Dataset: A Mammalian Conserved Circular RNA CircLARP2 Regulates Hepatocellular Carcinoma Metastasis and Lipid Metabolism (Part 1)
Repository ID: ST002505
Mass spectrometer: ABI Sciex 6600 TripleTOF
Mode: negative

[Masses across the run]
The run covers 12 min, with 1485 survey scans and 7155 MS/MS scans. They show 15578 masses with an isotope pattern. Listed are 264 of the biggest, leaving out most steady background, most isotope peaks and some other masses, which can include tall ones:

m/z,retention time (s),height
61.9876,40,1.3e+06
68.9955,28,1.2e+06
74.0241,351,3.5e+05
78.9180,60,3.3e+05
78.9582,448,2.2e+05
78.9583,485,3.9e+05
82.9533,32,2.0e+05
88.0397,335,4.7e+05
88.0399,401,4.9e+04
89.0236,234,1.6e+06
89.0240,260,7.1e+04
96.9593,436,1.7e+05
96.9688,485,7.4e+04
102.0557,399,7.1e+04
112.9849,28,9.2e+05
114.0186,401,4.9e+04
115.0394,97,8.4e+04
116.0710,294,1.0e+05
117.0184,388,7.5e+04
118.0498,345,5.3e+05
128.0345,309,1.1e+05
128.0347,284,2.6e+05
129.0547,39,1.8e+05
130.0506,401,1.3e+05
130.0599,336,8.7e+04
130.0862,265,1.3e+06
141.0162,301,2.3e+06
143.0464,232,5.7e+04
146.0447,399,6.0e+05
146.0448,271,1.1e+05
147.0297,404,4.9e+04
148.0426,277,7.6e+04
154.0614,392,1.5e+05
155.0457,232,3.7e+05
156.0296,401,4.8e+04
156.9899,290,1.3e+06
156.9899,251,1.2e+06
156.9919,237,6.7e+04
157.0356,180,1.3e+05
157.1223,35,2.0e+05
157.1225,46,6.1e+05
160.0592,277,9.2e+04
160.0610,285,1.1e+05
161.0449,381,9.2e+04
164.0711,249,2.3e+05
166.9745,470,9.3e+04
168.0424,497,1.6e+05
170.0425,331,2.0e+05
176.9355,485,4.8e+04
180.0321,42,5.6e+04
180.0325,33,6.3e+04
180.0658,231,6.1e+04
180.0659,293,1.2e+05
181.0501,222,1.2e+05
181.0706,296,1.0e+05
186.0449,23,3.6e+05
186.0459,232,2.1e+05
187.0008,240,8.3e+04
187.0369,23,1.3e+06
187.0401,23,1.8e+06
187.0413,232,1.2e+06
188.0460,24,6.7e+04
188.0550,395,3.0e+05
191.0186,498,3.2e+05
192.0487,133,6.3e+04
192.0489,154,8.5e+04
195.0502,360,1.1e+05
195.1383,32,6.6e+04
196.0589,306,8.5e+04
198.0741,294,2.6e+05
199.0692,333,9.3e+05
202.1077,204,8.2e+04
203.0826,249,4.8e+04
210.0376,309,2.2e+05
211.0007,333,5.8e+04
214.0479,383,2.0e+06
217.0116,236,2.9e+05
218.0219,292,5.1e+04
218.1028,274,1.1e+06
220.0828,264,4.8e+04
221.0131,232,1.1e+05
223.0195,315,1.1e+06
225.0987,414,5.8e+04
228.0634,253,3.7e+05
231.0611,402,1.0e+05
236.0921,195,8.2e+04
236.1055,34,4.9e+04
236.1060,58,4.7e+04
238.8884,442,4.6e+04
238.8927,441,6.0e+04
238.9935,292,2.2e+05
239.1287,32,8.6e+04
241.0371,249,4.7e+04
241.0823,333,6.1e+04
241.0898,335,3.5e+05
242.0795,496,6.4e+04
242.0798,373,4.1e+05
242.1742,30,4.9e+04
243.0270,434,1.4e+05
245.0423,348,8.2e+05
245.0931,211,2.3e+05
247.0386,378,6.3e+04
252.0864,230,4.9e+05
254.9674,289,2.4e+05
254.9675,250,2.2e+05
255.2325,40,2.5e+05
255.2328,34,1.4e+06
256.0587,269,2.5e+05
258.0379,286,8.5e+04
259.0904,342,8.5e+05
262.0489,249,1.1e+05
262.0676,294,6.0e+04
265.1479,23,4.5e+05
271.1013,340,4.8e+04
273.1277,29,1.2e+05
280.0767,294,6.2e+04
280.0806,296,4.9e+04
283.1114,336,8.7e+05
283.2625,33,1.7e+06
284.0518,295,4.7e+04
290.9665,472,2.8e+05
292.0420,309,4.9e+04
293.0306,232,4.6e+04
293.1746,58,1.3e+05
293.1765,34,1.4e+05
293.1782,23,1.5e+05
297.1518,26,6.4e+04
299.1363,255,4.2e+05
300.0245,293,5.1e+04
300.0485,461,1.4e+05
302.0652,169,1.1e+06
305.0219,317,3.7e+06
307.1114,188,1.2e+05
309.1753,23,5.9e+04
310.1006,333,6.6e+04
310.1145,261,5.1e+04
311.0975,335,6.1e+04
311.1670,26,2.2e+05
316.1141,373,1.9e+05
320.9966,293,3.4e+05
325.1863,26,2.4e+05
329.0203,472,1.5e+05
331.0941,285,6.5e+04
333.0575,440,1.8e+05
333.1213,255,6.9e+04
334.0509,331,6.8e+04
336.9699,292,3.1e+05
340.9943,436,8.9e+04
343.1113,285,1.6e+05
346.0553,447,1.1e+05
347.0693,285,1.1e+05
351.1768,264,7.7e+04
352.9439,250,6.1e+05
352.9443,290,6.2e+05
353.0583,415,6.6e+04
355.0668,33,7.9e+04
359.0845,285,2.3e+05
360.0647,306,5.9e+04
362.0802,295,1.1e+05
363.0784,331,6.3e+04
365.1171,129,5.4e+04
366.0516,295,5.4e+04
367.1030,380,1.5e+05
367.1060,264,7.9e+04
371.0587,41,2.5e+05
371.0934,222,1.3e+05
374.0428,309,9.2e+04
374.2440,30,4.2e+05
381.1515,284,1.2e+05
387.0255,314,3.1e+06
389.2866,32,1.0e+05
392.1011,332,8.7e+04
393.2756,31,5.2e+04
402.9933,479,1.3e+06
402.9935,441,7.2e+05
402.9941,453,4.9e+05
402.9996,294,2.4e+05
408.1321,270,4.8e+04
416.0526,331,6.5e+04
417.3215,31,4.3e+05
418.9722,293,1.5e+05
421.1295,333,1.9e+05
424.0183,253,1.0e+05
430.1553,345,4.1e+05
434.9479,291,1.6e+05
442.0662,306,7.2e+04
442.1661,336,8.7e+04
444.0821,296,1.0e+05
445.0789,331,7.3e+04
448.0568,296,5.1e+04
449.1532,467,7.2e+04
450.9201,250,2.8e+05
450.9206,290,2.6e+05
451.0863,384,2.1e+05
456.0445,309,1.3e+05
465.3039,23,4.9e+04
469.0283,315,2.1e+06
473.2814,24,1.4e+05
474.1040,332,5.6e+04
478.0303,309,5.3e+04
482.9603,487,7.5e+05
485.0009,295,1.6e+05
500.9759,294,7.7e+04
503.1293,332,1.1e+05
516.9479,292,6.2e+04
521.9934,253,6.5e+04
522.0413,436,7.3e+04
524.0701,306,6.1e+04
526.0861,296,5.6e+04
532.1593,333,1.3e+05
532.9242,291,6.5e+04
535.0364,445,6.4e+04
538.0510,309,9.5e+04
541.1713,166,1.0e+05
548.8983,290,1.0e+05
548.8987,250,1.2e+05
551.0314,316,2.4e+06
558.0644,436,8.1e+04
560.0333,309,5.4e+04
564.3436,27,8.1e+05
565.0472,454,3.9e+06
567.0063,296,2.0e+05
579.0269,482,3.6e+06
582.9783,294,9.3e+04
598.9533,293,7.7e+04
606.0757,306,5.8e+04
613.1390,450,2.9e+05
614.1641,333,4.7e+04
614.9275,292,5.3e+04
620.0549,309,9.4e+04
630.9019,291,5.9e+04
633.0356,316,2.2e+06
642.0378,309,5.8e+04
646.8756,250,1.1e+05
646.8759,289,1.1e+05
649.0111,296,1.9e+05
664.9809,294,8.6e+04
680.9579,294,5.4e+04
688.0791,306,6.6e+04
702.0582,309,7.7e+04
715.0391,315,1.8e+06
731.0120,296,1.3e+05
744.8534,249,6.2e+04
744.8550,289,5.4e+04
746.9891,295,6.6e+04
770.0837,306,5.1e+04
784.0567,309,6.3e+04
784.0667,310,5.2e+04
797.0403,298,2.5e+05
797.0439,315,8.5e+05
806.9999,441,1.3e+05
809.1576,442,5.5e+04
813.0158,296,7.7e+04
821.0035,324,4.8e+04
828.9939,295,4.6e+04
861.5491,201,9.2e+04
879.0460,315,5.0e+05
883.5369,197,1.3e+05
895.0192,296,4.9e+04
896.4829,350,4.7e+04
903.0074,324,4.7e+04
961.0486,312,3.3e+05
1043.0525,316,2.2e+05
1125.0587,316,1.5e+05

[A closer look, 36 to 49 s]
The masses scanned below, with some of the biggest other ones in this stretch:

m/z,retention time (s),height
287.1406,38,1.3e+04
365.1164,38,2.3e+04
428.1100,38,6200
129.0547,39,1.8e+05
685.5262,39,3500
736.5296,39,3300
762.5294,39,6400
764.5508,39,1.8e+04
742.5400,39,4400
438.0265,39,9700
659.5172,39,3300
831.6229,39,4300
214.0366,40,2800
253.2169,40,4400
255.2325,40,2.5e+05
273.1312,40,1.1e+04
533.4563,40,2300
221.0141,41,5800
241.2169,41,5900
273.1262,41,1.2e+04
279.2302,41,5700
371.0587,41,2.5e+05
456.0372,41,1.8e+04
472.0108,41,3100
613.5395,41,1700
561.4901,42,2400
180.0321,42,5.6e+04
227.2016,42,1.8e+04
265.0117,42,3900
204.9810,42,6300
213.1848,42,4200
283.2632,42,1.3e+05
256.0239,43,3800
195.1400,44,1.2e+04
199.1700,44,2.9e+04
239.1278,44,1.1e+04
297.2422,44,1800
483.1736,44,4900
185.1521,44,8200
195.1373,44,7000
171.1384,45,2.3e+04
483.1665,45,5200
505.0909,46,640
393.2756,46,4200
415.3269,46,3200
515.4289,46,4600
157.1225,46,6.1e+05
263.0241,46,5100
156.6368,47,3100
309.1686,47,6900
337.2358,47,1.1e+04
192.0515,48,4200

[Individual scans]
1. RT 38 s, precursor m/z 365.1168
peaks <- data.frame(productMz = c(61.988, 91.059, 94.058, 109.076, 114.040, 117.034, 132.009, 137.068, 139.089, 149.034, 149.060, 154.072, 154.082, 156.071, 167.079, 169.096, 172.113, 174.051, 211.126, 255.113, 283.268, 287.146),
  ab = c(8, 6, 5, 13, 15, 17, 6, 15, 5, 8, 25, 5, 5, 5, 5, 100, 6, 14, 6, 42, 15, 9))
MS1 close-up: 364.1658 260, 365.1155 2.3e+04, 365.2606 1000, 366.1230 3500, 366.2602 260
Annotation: By mass alone: 172.113 C12H14N-, 109.076 C6H9N2-.

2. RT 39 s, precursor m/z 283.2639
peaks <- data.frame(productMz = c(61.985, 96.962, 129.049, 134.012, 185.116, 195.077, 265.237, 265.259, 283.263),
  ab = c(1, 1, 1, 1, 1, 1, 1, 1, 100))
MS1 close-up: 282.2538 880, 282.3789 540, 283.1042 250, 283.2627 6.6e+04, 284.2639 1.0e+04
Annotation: Ion C18H35O2-, likely [M-H]- of C18H36O2; structure open.

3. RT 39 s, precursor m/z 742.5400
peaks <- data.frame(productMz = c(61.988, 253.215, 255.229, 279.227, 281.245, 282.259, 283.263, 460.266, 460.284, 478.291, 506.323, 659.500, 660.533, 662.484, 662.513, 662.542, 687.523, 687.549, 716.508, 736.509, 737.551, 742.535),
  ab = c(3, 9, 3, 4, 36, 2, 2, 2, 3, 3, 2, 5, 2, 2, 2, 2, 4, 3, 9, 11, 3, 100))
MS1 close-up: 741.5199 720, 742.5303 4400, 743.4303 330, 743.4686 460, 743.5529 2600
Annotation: Ion formula C41H77NO8P-; adduct and structure open.

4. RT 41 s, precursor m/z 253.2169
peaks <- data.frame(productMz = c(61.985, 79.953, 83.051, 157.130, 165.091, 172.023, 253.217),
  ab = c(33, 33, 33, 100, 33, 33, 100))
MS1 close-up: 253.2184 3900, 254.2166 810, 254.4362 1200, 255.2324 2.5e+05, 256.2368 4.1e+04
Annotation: Ion formula probably C16H29O2-. May be an in-source fragment. Much of the strong signal is not assigned to this ion.

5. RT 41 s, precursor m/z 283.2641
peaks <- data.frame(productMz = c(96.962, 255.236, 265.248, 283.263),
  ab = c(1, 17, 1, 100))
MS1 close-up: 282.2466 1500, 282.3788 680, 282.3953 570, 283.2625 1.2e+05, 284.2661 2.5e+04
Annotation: Ion formula C18H35O2-; adduct and structure open. This scan alone may not settle the call.

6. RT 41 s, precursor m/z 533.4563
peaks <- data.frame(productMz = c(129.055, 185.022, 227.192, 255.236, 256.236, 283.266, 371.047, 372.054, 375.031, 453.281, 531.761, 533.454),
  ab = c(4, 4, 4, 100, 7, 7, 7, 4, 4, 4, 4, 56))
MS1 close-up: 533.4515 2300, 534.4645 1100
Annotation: Ion formula probably C34H61O4-. This scan alone may not settle the call. Much of the strong signal is not assigned to this ion.

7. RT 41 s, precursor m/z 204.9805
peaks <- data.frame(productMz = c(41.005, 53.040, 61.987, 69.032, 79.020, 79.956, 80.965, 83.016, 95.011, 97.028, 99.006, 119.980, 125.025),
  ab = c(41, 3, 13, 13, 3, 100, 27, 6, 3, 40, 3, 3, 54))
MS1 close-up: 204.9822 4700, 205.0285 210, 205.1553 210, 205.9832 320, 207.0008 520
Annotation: Ion formula probably C6H5O6S-. This spectrum alone may not be enough to confirm it. Much of the strong signal is not assigned to this ion.

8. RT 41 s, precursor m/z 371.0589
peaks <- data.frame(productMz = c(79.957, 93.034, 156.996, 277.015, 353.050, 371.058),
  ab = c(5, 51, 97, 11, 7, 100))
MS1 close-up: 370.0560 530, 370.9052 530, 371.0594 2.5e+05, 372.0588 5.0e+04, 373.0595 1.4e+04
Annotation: [M-H]- of C19H16O6S; best candidate, uncertain: 2-[hydroxy-bis(4-hydroxyphenyl)methyl]benzenesulfonic acid, O=S(=O)(O)c1ccccc1C(O)(c1ccc(O)cc1)c1ccc(O)cc1.
Assigned peaks:
371.058 C19H15O6S- precursor
353.050 C19H13O5S- loss of H2O
156.996 C6H5O3S-
93.034 C6H5O-
Structure candidates for C19H16O6S [M-H]-, most likely first:
2-[hydroxy-bis(4-hydroxyphenyl)methyl]benzenesulfonic acid, O=S(=O)(O)c1ccccc1C(O)(c1ccc(O)cc1)c1ccc(O)cc1 (59%)
not listed (41%)

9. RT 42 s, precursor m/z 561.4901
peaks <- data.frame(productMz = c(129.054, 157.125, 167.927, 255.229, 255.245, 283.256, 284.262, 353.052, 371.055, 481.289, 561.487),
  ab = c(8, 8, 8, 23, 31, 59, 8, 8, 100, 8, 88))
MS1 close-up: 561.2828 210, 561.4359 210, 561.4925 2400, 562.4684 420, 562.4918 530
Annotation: Ion formula probably C36H65O4-. This scan alone may not settle the call. Much of the strong signal is not assigned to this ion.

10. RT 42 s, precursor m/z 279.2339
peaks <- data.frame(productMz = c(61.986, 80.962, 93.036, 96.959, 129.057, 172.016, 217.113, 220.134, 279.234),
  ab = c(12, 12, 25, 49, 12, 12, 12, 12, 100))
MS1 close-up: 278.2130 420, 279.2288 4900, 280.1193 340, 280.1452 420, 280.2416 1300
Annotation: Ion formula probably C18H31O2-. This scan alone may not settle the call.

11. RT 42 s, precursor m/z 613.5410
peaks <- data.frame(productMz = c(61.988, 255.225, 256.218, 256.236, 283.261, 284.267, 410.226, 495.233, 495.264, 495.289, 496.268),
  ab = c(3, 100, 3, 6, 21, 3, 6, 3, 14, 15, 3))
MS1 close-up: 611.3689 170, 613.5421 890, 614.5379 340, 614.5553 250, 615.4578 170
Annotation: Ion formula probably C37H73O6-. Much of the strong signal is not assigned to this ion.

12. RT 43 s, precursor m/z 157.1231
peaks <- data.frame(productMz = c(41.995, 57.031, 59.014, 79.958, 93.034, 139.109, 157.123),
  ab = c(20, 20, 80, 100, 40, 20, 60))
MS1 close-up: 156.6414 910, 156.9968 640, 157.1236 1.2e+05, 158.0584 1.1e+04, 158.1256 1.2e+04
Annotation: Ion C9H17O2-, likely [M-H]- of C9H18O2; structure open.

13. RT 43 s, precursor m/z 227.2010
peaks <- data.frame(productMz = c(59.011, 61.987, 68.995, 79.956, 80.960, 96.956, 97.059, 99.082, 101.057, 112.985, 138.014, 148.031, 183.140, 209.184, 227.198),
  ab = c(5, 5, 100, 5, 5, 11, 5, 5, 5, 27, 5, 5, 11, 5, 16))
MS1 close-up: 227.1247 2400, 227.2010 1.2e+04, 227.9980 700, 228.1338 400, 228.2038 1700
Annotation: Ion formula probably C14H27O2-. Much of the strong signal is not assigned to this ion.

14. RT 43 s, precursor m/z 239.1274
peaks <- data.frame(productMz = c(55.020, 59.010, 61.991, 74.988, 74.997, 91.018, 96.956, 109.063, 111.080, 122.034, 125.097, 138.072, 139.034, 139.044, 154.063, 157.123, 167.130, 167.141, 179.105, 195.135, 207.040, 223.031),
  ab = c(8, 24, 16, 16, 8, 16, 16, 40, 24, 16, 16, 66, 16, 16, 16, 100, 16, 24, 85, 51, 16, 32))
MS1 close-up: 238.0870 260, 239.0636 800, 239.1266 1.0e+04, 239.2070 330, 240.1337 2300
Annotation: Ion formula probably C11H20NaO4-. Another ion of the same compound would help confirm this.
Assigned peaks:
195.135 C10H20NaO2- loss of CO2
179.105 C9H16NaO2- loss of C2H4O2
167.141 C9H20NaO- loss of C2O3
157.123 C9H17O2- loss of C2H3NaO2
125.097 C8H13O-
111.080 C5H12NaO-
109.063 C5H10NaO-
55.020 C3H3O-

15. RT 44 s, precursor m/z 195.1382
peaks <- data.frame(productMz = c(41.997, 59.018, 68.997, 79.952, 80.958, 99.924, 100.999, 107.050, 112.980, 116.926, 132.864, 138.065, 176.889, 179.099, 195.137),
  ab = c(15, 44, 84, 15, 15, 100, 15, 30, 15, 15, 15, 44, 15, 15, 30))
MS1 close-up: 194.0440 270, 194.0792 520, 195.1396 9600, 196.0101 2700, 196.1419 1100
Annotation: Ion formula probably C12H19O2-. Much of the strong signal is not assigned to this ion.

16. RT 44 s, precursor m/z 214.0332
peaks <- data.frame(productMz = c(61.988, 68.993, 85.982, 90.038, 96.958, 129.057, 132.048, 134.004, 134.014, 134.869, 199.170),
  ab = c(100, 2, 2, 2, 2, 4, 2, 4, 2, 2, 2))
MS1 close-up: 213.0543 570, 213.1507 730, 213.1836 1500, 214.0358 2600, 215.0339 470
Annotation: Formula candidates: C6H7F3NO4- 0.12.

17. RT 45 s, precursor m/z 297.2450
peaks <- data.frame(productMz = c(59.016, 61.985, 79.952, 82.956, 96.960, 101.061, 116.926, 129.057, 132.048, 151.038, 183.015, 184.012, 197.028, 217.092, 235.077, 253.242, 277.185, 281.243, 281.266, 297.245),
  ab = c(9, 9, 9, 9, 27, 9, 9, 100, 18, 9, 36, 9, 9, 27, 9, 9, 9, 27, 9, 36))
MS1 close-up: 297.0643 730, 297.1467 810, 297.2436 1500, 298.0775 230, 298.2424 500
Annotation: Ion formula probably C18H33O3-. This scan alone may not settle the call. The spectrum may be mixed.

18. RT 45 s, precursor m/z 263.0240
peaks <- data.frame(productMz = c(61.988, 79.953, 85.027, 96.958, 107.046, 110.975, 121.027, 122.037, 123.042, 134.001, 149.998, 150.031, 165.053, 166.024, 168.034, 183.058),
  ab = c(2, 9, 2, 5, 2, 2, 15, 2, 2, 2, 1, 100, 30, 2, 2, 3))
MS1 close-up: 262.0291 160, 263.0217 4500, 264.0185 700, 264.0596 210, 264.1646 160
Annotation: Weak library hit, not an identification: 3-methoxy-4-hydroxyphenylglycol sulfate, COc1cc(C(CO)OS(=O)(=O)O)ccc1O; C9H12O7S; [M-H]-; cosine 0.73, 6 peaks. Formula candidates: C10H7N4O3S- 0.78. Top candidate: [M-H]- of C10H8N4O3S.

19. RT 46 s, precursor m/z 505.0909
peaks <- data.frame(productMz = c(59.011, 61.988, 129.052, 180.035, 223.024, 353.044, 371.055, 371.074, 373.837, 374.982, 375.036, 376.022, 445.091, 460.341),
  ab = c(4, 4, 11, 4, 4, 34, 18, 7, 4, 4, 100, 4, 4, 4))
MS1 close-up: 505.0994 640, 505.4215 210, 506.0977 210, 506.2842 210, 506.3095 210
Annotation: No confident match or formula.

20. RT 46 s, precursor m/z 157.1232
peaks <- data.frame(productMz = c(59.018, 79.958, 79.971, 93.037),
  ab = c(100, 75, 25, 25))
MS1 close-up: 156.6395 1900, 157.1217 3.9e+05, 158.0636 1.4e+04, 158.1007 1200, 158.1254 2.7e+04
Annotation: Ion formula C9H17O2-; adduct and structure open. This scan alone may not settle the call. Much of the strong signal is not assigned to this ion.

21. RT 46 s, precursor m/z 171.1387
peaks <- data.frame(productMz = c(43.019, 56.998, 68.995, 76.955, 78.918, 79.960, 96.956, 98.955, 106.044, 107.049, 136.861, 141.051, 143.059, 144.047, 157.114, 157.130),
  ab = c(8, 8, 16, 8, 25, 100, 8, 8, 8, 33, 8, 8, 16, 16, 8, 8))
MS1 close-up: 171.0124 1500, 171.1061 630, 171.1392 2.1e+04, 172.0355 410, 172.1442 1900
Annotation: Ion formula probably C10H19O2-. This scan alone may not settle the call. Much of the strong signal is not assigned to this ion.

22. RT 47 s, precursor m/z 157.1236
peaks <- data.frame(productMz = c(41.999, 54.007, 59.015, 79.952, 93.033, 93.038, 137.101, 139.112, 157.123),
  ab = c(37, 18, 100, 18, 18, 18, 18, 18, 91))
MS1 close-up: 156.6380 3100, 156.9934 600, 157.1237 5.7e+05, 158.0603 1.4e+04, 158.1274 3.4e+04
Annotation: Ion formula C9H17O2-; adduct and structure open. This scan alone may not settle the call.

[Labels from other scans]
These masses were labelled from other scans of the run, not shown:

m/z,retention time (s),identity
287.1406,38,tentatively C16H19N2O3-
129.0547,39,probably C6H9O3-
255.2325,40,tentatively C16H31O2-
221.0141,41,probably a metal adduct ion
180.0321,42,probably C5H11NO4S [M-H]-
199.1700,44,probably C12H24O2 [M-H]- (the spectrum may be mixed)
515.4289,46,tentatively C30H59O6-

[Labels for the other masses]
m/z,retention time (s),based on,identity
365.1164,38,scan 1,no label
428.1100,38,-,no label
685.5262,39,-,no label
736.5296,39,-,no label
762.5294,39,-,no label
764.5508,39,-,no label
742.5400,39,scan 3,probably C41H77NO8P-
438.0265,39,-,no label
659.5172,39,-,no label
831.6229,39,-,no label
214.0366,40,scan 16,no label
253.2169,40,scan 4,tentatively C16H29O2- (the spectrum may be mixed)
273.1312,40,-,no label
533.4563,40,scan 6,tentatively C34H61O4- (the spectrum may be mixed)
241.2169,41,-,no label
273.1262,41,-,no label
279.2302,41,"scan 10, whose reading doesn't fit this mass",no label
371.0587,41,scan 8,"tentatively 2-[hydroxy-bis(4-hydroxyphenyl)methyl]benzenesulfonic acid, C19H16O6S [M-H]-, usually a lab contaminant"
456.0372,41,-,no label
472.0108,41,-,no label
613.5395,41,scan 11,tentatively C37H73O6- (the spectrum may be mixed)
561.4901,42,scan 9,tentatively C36H65O4- (the spectrum may be mixed)
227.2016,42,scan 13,tentatively C14H27O2- (the spectrum may be mixed)
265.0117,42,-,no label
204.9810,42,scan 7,tentatively C6H5O6S- (the spectrum may be mixed)
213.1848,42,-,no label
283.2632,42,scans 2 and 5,probably C18H36O2 [M-H]-
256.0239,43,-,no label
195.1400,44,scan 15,tentatively C12H19O2- (the spectrum may be mixed)
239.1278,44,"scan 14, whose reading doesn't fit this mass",no label
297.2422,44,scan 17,tentatively C18H33O3- (the spectrum may be mixed)
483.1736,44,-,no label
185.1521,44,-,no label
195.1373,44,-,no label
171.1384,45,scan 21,tentatively C10H19O2- (the spectrum may be mixed)
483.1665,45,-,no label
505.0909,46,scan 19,no label
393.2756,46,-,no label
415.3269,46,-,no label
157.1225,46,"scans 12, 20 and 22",probably C9H18O2 [M-H]-
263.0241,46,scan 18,no label
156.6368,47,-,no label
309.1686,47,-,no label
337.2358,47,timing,probably [2M+Na-2H]- of the molecule that gives 157.1225 (C9H18O2)
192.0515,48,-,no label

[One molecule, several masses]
- At 46 s, 2 masses probably come from one molecule, C9H18O2: 157.1225 [M-H]- and 337.2358 [2M+Na-2H]-.